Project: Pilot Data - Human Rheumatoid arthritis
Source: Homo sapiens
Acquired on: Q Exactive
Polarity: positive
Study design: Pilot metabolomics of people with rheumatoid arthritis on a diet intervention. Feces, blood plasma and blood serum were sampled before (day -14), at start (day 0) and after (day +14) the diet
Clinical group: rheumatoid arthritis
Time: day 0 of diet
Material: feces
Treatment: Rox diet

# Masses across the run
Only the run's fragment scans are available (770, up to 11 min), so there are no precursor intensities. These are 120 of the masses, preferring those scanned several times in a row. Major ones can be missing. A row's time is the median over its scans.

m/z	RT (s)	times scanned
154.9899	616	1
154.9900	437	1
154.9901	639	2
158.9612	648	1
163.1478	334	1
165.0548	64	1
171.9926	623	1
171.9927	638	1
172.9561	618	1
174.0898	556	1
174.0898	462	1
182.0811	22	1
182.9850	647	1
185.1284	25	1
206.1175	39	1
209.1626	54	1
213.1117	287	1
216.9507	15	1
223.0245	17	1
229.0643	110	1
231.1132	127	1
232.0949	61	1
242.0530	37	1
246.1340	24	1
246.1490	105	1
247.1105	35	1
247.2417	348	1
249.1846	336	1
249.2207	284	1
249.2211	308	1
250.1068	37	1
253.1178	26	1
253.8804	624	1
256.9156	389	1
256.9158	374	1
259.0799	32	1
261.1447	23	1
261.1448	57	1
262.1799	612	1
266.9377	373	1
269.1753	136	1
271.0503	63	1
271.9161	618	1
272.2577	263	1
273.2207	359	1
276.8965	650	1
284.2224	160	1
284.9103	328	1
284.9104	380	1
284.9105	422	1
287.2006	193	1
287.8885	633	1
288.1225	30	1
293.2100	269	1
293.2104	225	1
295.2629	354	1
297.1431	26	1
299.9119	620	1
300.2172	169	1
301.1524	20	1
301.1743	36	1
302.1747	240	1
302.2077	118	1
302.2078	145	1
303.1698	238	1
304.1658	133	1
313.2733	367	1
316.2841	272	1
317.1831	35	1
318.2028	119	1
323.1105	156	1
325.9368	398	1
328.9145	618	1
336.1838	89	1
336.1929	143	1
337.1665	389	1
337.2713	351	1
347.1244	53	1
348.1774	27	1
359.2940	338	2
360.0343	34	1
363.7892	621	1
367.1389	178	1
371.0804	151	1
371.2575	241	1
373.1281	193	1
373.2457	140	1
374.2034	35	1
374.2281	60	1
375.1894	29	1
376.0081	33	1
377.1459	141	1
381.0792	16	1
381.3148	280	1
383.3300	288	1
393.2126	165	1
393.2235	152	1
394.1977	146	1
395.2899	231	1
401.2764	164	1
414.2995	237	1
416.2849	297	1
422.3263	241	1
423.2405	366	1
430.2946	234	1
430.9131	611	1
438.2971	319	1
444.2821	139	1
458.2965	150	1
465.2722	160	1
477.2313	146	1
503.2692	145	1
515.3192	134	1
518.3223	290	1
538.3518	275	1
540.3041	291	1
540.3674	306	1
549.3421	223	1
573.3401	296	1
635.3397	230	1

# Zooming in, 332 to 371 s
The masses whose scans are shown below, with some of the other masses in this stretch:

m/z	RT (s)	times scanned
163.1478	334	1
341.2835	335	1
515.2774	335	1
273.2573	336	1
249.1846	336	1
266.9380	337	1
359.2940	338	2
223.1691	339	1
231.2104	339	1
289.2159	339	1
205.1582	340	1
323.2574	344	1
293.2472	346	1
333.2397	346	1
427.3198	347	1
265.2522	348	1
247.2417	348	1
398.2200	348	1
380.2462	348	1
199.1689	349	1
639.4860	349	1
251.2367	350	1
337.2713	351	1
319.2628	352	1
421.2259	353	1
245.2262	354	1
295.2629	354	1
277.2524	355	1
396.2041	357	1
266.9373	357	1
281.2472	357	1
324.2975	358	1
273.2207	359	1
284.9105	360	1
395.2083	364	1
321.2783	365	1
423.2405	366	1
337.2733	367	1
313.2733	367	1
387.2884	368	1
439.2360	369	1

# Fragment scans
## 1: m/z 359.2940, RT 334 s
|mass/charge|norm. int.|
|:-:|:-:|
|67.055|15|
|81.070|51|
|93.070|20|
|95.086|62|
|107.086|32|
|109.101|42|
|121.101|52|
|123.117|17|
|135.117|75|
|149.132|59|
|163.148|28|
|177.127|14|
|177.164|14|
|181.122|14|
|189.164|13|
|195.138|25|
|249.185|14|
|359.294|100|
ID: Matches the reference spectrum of Lithocholic acid. Formula C24H40O3, ion [M+H-H2O]+, structure CC(CCC(=O)O)C1CCC2C3CCC4CC(O)CCC4(C)C3CCC12C.
Fragment ions:
- 67.055: C5H7+
- 81.070: C6H9+
- 93.070: C7H9+
- 95.086: C7H11+
- 107.086: C8H11+
- 109.101: C8H13+
- 121.101: C9H13+
- 123.117: C9H15+
- 135.117: C10H15+
- 149.132: C11H17+
- 163.148: C12H19+ loss of C12H20O2
- 177.127: C12H17O+ loss of C12H22O
- 177.164: C13H21+ loss of C11H18O2
- 181.122: C11H17O2+ loss of C13H22
- 189.164: C14H21+ loss of C10H18O2
- 195.138: C12H19O2+ loss of C12H20
- 249.185: C16H25O2+ loss of C8H14
- 359.294: C24H39O2+ (precursor)

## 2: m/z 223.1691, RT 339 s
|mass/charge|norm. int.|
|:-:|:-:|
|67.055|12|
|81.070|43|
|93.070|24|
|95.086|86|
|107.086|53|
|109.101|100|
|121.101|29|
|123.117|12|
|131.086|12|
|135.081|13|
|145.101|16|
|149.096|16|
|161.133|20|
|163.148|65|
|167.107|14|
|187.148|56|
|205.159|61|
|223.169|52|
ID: Composition C14H23O2+; not identified further. Estimated probability 1.00.
Fragment ions:
- 67.055: C5H7+ loss of C9H16O2
- 81.070: C6H9+ loss of C8H14O2
- 93.070: C7H9+ loss of C7H14O2
- 95.086: C7H11+ loss of C7H12O2
- 107.086: C8H11+ loss of C6H12O2
- 109.101: C8H13+ loss of C6H10O2
- 121.101: C9H13+ loss of C5H10O2
- 123.117: C9H15+ loss of C5H8O2
- 135.081: C9H11O+ loss of C5H12O
- 145.101: C11H13+
- 149.096: C10H13O+ loss of C4H10O
- 161.133: C12H17+ loss of C2H6O2
- 163.148: C12H19+ loss of C2H4O2
- 167.107: C10H15O2+ loss of C4H8
- 187.148: C14H19+ loss of 2 H2O
- 205.159: C14H21O+ loss of H2O
- 223.169: C14H23O2+ (precursor)

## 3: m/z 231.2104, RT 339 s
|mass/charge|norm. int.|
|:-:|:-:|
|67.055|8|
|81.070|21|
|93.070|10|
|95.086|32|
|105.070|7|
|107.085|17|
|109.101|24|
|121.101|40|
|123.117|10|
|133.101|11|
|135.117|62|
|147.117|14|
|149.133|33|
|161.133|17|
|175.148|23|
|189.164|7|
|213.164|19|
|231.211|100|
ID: Composition C17H27+; not identified further. Estimated probability 1.00.
Ranked candidates for C17H28O [M+H-H2O]+:
- 0.11 OC1(C2CCC3CCCCC3C2)C2CCCCC21
- 0.05 8-(cyclohepten-1-yl)spiro[4.5]decan-8-ol, OC1(C2=CCCCCC2)CCC2(CCCC2)CC1
- 0.04 di(cycloocten-1-yl)methanol, OC(C1=CCCCCCC1)C1=CCCCCCC1
- 0.80 something else
Fragment ions:
- 67.055: C5H7+ loss of C12H20
- 81.070: C6H9+ loss of C11H18
- 93.070: C7H9+ loss of C10H18
- 95.086: C7H11+ loss of C10H16
- 105.070: C8H9+ loss of C9H18
- 107.085: C8H11+ loss of C9H16
- 109.101: C8H13+ loss of C9H14
- 121.101: C9H13+ loss of C8H14
- 123.117: C9H15+ loss of C8H12
- 133.101: C10H13+ loss of C7H14
- 135.117: C10H15+ loss of C7H12
- 147.117: C11H15+ loss of C6H12
- 149.133: C11H17+ loss of C6H10
- 161.133: C12H17+ loss of C5H10
- 175.148: C13H19+ loss of C4H8
- 189.164: C14H21+ loss of C3H6
- 231.211: C17H27+ (precursor)

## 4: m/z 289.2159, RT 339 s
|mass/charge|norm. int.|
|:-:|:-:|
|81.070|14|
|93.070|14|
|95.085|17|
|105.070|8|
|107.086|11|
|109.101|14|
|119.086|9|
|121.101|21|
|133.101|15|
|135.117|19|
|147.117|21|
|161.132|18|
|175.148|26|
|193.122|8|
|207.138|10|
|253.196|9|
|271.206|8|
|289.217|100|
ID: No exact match. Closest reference: FA 20:4;O ([M+H-H2O]+ 303.2319), shifted by -14.0157 (-CH2). That gives C19H29O2+. Treat the relationship as a lead only.
Fragment ions:
- 81.070: C6H9+
- 93.070: C7H9+ loss of C12H20O2
- 95.085: C7H11+ loss of C12H18O2
- 105.070: C8H9+ loss of C11H20O2
- 107.086: C8H11+ loss of C11H18O2
- 109.101: C8H13+ loss of C11H16O2
- 119.086: C9H11+ loss of C10H18O2
- 121.101: C9H13+ loss of C10H16O2
- 133.101: C10H13+ loss of C9H16O2
- 135.117: C10H15+ loss of C9H14O2
- 147.117: C11H15+ loss of C8H14O2
- 161.132: C12H17+ loss of C7H12O2
- 175.148: C13H19+ loss of C6H10O2
- 193.122: C12H17O2+ loss of C7H12
- 207.138: C13H19O2+ loss of C6H10
- 253.196: C19H25+ loss of 2 H2O
- 271.206: C19H27O+ loss of H2O
- 289.217: C19H29O2+ (precursor)

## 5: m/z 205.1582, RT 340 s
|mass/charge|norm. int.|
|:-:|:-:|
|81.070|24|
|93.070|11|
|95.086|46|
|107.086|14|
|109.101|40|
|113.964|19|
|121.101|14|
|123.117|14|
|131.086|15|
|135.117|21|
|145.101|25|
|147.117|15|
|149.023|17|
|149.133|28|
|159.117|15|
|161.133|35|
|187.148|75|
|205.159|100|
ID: Composition C14H21O+; not identified further. Estimated probability 1.00.
Fragment ions:
- 81.070: C6H9+ loss of C8H12O
- 93.070: C7H9+ loss of C7H12O
- 95.086: C7H11+ loss of C7H10O
- 107.086: C8H11+ loss of C6H10O
- 109.101: C8H13+ loss of C6H8O
- 121.101: C9H13+ loss of C5H8O
- 123.117: C9H15+ loss of C5H6O
- 131.086: C10H11+ loss of C4H10O
- 135.117: C10H15+ loss of C4H6O
- 145.101: C11H13+ loss of C3H8O
- 147.117: C11H15+ loss of C3H6O
- 149.133: C11H17+ loss of C3H4O
- 159.117: C12H15+ loss of C2H6O
- 161.133: C12H17+ loss of C2H4O
- 187.148: C14H19+ loss of H2O
- 205.159: C14H21O+ (precursor)

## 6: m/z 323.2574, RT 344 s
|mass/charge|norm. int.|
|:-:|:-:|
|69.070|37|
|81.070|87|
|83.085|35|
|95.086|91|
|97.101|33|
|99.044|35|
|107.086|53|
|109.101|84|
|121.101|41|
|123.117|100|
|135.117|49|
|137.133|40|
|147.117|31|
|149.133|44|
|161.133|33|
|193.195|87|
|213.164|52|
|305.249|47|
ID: Composition C20H35O3+; not identified further. Estimated probability 1.00.
Fragment ions:
- 69.070: C5H9+
- 81.070: C6H9+
- 83.085: C6H11+
- 95.086: C7H11+
- 97.101: C7H13+
- 99.044: C5H7O2+
- 107.086: C8H11+
- 109.101: C8H13+
- 121.101: C9H13+
- 123.117: C9H15+
- 135.117: C10H15+ loss of C10H20O3
- 137.133: C10H17+ loss of C10H18O3
- 147.117: C11H15+ loss of C9H20O3
- 149.133: C11H17+ loss of C9H18O3
- 161.133: C12H17+ loss of C8H18O3
- 193.195: C14H25+ loss of C6H10O3
- 305.249: C20H33O2+ loss of H2O

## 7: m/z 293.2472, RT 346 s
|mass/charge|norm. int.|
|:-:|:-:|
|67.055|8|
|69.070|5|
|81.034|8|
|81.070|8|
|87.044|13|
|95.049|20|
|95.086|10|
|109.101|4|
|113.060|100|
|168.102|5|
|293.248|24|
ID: Composition C19H33O2+; not identified further. Estimated probability 1.00.
Fragment ions:
- 67.055: C5H7+
- 69.070: C5H9+
- 81.034: C5H5O+
- 81.070: C6H9+
- 87.044: C4H7O2+
- 95.049: C6H7O+ loss of C13H26O
- 95.086: C7H11+ loss of C12H22O2
- 109.101: C8H13+ loss of C11H20O2
- 113.060: C6H9O2+ loss of C13H24
- 293.248: C19H33O2+ (precursor)

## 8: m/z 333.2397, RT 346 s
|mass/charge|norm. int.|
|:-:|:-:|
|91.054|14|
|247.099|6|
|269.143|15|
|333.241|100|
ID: Composition C19H34NaO3+; not identified further. Another ion of the same compound would help confirm this.

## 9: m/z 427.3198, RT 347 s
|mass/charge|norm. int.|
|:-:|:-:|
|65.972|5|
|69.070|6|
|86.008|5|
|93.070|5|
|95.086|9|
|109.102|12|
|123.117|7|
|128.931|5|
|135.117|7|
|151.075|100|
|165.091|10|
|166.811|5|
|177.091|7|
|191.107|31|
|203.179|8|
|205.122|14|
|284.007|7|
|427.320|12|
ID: Composition C28H43O3+; not identified further. Estimated probability 0.97. Class: Prenol lipids.
Ranked candidates for C28H42O3 [M+H]+:
- 0.23 13'-Hydroxy-gamma-tocotrienol, CC(=CCCC(C)=CCCC(C)=CCCC1(C)CCc2cc(O)c(C)c(C)c2O1)CO
- 0.05 CC(C)=CCCC(C)=CCCC(C)=CCCC(C)(O)CCC1=CC(=O)C(C)=C(C)C1=O
- 0.04 CC(C)=CCCC(C)=CCCC(C)=CCCC1(C)CCc2c(C)c(OO)cc(C)c2O1
- 0.04 CC(C)=CCCC(C)=CCCC(C)=CCCC1(C)CCc2cc(OO)c(C)c(C)c2O1
- 0.64 something else
Fragment ions:
- 69.070: C5H9+
- 93.070: C7H9+
- 95.086: C7H11+
- 109.102: C8H13+
- 123.117: C9H15+
- 135.117: C10H15+
- 151.075: C9H11O2+
- 165.091: C10H13O2+
- 177.091: C11H13O2+
- 191.107: C12H15O2+
- 203.179: C15H23+
- 205.122: C13H17O2+
- 427.320: C28H43O3+ (precursor)

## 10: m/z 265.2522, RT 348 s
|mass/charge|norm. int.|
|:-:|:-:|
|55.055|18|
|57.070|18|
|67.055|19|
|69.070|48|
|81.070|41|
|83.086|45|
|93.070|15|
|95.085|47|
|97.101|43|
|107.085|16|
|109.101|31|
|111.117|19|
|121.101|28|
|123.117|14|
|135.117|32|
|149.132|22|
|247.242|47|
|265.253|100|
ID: Composition C18H33O+; not identified further. Estimated probability 1.00.
Fragment ions:
- 55.055: C4H7+
- 57.070: C4H9+
- 67.055: C5H7+ loss of C13H26O
- 69.070: C5H9+ loss of C13H24O
- 81.070: C6H9+ loss of C12H24O
- 83.086: C6H11+ loss of C12H22O
- 93.070: C7H9+ loss of C11H24O
- 95.085: C7H11+ loss of C11H22O
- 97.101: C7H13+ loss of C11H20O
- 107.085: C8H11+ loss of C10H22O
- 109.101: C8H13+ loss of C10H20O
- 111.117: C8H15+ loss of C10H18O
- 121.101: C9H13+ loss of C9H20O
- 123.117: C9H15+ loss of C9H18O
- 135.117: C10H15+ loss of C8H18O
- 149.132: C11H17+ loss of C7H16O
- 247.242: C18H31+ loss of H2O
- 265.253: C18H33O+ (precursor)

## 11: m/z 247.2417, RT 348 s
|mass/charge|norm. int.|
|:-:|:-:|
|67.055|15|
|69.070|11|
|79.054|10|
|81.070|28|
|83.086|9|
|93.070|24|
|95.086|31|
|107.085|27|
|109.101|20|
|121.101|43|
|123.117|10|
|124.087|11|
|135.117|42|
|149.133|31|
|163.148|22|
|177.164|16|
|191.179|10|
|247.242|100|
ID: Composition C18H31+; not identified further. Estimated probability 1.00.
Fragment ions:
- 67.055: C5H7+ loss of C13H24
- 69.070: C5H9+ loss of C13H22
- 79.054: C6H7+ loss of C12H24
- 81.070: C6H9+ loss of C12H22
- 83.086: C6H11+ loss of C12H20
- 93.070: C7H9+ loss of C11H22
- 95.086: C7H11+ loss of C11H20
- 107.085: C8H11+ loss of C10H20
- 109.101: C8H13+ loss of C10H18
- 121.101: C9H13+ loss of C9H18
- 123.117: C9H15+ loss of C9H16
- 135.117: C10H15+ loss of C8H16
- 149.133: C11H17+ loss of C7H14
- 163.148: C12H19+ loss of C6H12
- 177.164: C13H21+ loss of C5H10
- 191.179: C14H23+ loss of C4H8
- 247.242: C18H31+ (precursor)

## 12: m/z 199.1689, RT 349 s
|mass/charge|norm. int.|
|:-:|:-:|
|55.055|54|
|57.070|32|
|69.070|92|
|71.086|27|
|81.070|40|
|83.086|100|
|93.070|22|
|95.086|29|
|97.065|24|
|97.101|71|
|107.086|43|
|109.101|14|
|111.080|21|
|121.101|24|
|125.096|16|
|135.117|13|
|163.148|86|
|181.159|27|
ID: Composition C12H23O2+; not identified further. Estimated probability 1.00.
Fragment ions:
- 55.055: C4H7+ loss of C8H16O2
- 57.070: C4H9+ loss of C8H14O2
- 69.070: C5H9+ loss of C7H14O2
- 71.086: C5H11+ loss of C7H12O2
- 81.070: C6H9+ loss of C6H14O2
- 83.086: C6H11+ loss of C6H12O2
- 93.070: C7H9+
- 95.086: C7H11+ loss of C5H12O2
- 97.065: C6H9O+ loss of C6H14O
- 97.101: C7H13+ loss of C5H10O2
- 107.086: C8H11+
- 109.101: C8H13+ loss of C4H10O2
- 111.080: C7H11O+ loss of C5H12O
- 121.101: C9H13+
- 125.096: C8H13O+ loss of C4H10O
- 135.117: C10H15+
- 163.148: C12H19+ loss of 2 H2O
- 181.159: C12H21O+ loss of H2O

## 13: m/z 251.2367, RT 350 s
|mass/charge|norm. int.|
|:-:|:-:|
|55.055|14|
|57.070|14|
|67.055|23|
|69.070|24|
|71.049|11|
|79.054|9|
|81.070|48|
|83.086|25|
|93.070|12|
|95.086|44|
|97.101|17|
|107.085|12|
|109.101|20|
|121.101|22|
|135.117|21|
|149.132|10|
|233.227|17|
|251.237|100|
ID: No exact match. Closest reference: FA 18:1 ([M+H-H2O]+ 265.2526), shifted by -14.0157 (-CH2). That gives C17H31O+. The link is tentative.
Fragment ions:
- 55.055: C4H7+ loss of C13H24O
- 57.070: C4H9+ loss of C13H22O
- 67.055: C5H7+ loss of C12H24O
- 69.070: C5H9+ loss of C12H22O
- 71.049: C4H7O+ loss of C13H24
- 79.054: C6H7+ loss of C11H24O
- 81.070: C6H9+ loss of C11H22O
- 83.086: C6H11+ loss of C11H20O
- 93.070: C7H9+ loss of C10H22O
- 95.086: C7H11+ loss of C10H20O
- 97.101: C7H13+ loss of C10H18O
- 107.085: C8H11+ loss of C9H20O
- 109.101: C8H13+ loss of C9H18O
- 121.101: C9H13+ loss of C8H18O
- 135.117: C10H15+ loss of C7H16O
- 149.132: C11H17+ loss of C6H14O
- 233.227: C17H29+ loss of H2O
- 251.237: C17H31O+ (precursor)

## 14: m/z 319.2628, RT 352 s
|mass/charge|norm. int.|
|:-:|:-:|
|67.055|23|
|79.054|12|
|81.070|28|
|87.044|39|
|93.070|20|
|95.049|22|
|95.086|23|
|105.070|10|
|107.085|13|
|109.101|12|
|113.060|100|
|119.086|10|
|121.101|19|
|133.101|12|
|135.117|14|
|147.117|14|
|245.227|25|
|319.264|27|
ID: Composition C21H35O2+; not identified further. Estimated probability 1.00.
Fragment ions:
- 67.055: C5H7+
- 79.054: C6H7+
- 81.070: C6H9+
- 87.044: C4H7O2+
- 93.070: C7H9+
- 95.049: C6H7O+
- 95.086: C7H11+
- 105.070: C8H9+
- 107.085: C8H11+
- 109.101: C8H13+
- 113.060: C6H9O2+
- 119.086: C9H11+
- 121.101: C9H13+ loss of C12H22O2
- 133.101: C10H13+ loss of C11H22O2
- 135.117: C10H15+ loss of C11H20O2
- 147.117: C11H15+ loss of C10H20O2
- 245.227: C18H29+ loss of C3H6O2
- 319.264: C21H35O2+ (precursor)

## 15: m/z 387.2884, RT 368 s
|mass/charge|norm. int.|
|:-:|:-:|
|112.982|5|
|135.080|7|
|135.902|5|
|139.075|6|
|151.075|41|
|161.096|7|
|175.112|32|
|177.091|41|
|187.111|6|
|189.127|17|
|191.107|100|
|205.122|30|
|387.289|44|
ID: Ion formula probably C25H39O3+. Estimated probability 0.89.
Ranked candidates:
- 0.25 11'-Carboxy-gamma-chromanol, Cc1c(O)cc2c(c1C)OC(C)(CCCC(C)CCCC(C)CCC(=O)O)CC2 as [M+H-H2O]+
- 0.06 CC(=O)C(C)CCCC(C)=CCCC1(C)CCc2c(C)c(O)c(C)c(C)c2O1 as [M+H]+
- 0.69 something else
Fragment ions:
- 135.080: C9H11O+
- 139.075: C8H11O2+
- 151.075: C9H11O2+
- 161.096: C11H13O+
- 175.112: C12H15O+
- 177.091: C11H13O2+
- 189.127: C13H17O+ loss of C12H22O2
- 191.107: C12H15O2+ loss of C13H24O
- 205.122: C13H17O2+ loss of C12H22O
- 387.289: C25H39O3+ (precursor)

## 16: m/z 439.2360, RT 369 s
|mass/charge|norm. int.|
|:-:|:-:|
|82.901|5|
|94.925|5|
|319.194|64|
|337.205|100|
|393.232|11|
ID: Mass differences fit CH2O2 to 393.232. Tentative formulas, best first: C20H39O8S+ 0.10.

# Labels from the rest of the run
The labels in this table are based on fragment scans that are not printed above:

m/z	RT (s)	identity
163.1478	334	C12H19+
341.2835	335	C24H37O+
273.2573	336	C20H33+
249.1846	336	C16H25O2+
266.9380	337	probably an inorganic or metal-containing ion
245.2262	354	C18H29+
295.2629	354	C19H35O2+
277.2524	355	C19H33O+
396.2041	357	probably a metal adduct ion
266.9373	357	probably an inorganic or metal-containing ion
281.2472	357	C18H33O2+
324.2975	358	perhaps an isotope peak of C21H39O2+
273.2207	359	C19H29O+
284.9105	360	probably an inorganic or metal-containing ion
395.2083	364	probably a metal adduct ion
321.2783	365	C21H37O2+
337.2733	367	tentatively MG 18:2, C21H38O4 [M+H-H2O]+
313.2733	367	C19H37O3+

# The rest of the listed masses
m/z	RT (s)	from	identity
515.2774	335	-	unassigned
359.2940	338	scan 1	putatively Lithocholic acid, C24H40O3 [M+H-H2O]+
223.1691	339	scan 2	C14H23O2+
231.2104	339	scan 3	C17H27+
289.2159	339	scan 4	C19H29O2+
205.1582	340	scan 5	C14H21O+
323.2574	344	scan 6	C20H35O3+
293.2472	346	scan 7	C19H33O2+
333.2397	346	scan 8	probably C19H34NaO3+
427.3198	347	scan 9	C28H43O3+
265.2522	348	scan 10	C18H33O+
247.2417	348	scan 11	C18H31+
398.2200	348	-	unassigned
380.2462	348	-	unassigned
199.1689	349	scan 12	C12H23O2+
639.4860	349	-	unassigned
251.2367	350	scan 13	C17H31O+
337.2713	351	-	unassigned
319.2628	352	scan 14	C21H35O2+
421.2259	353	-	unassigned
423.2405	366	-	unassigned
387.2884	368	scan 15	tentatively C25H39O3+
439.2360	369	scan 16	unassigned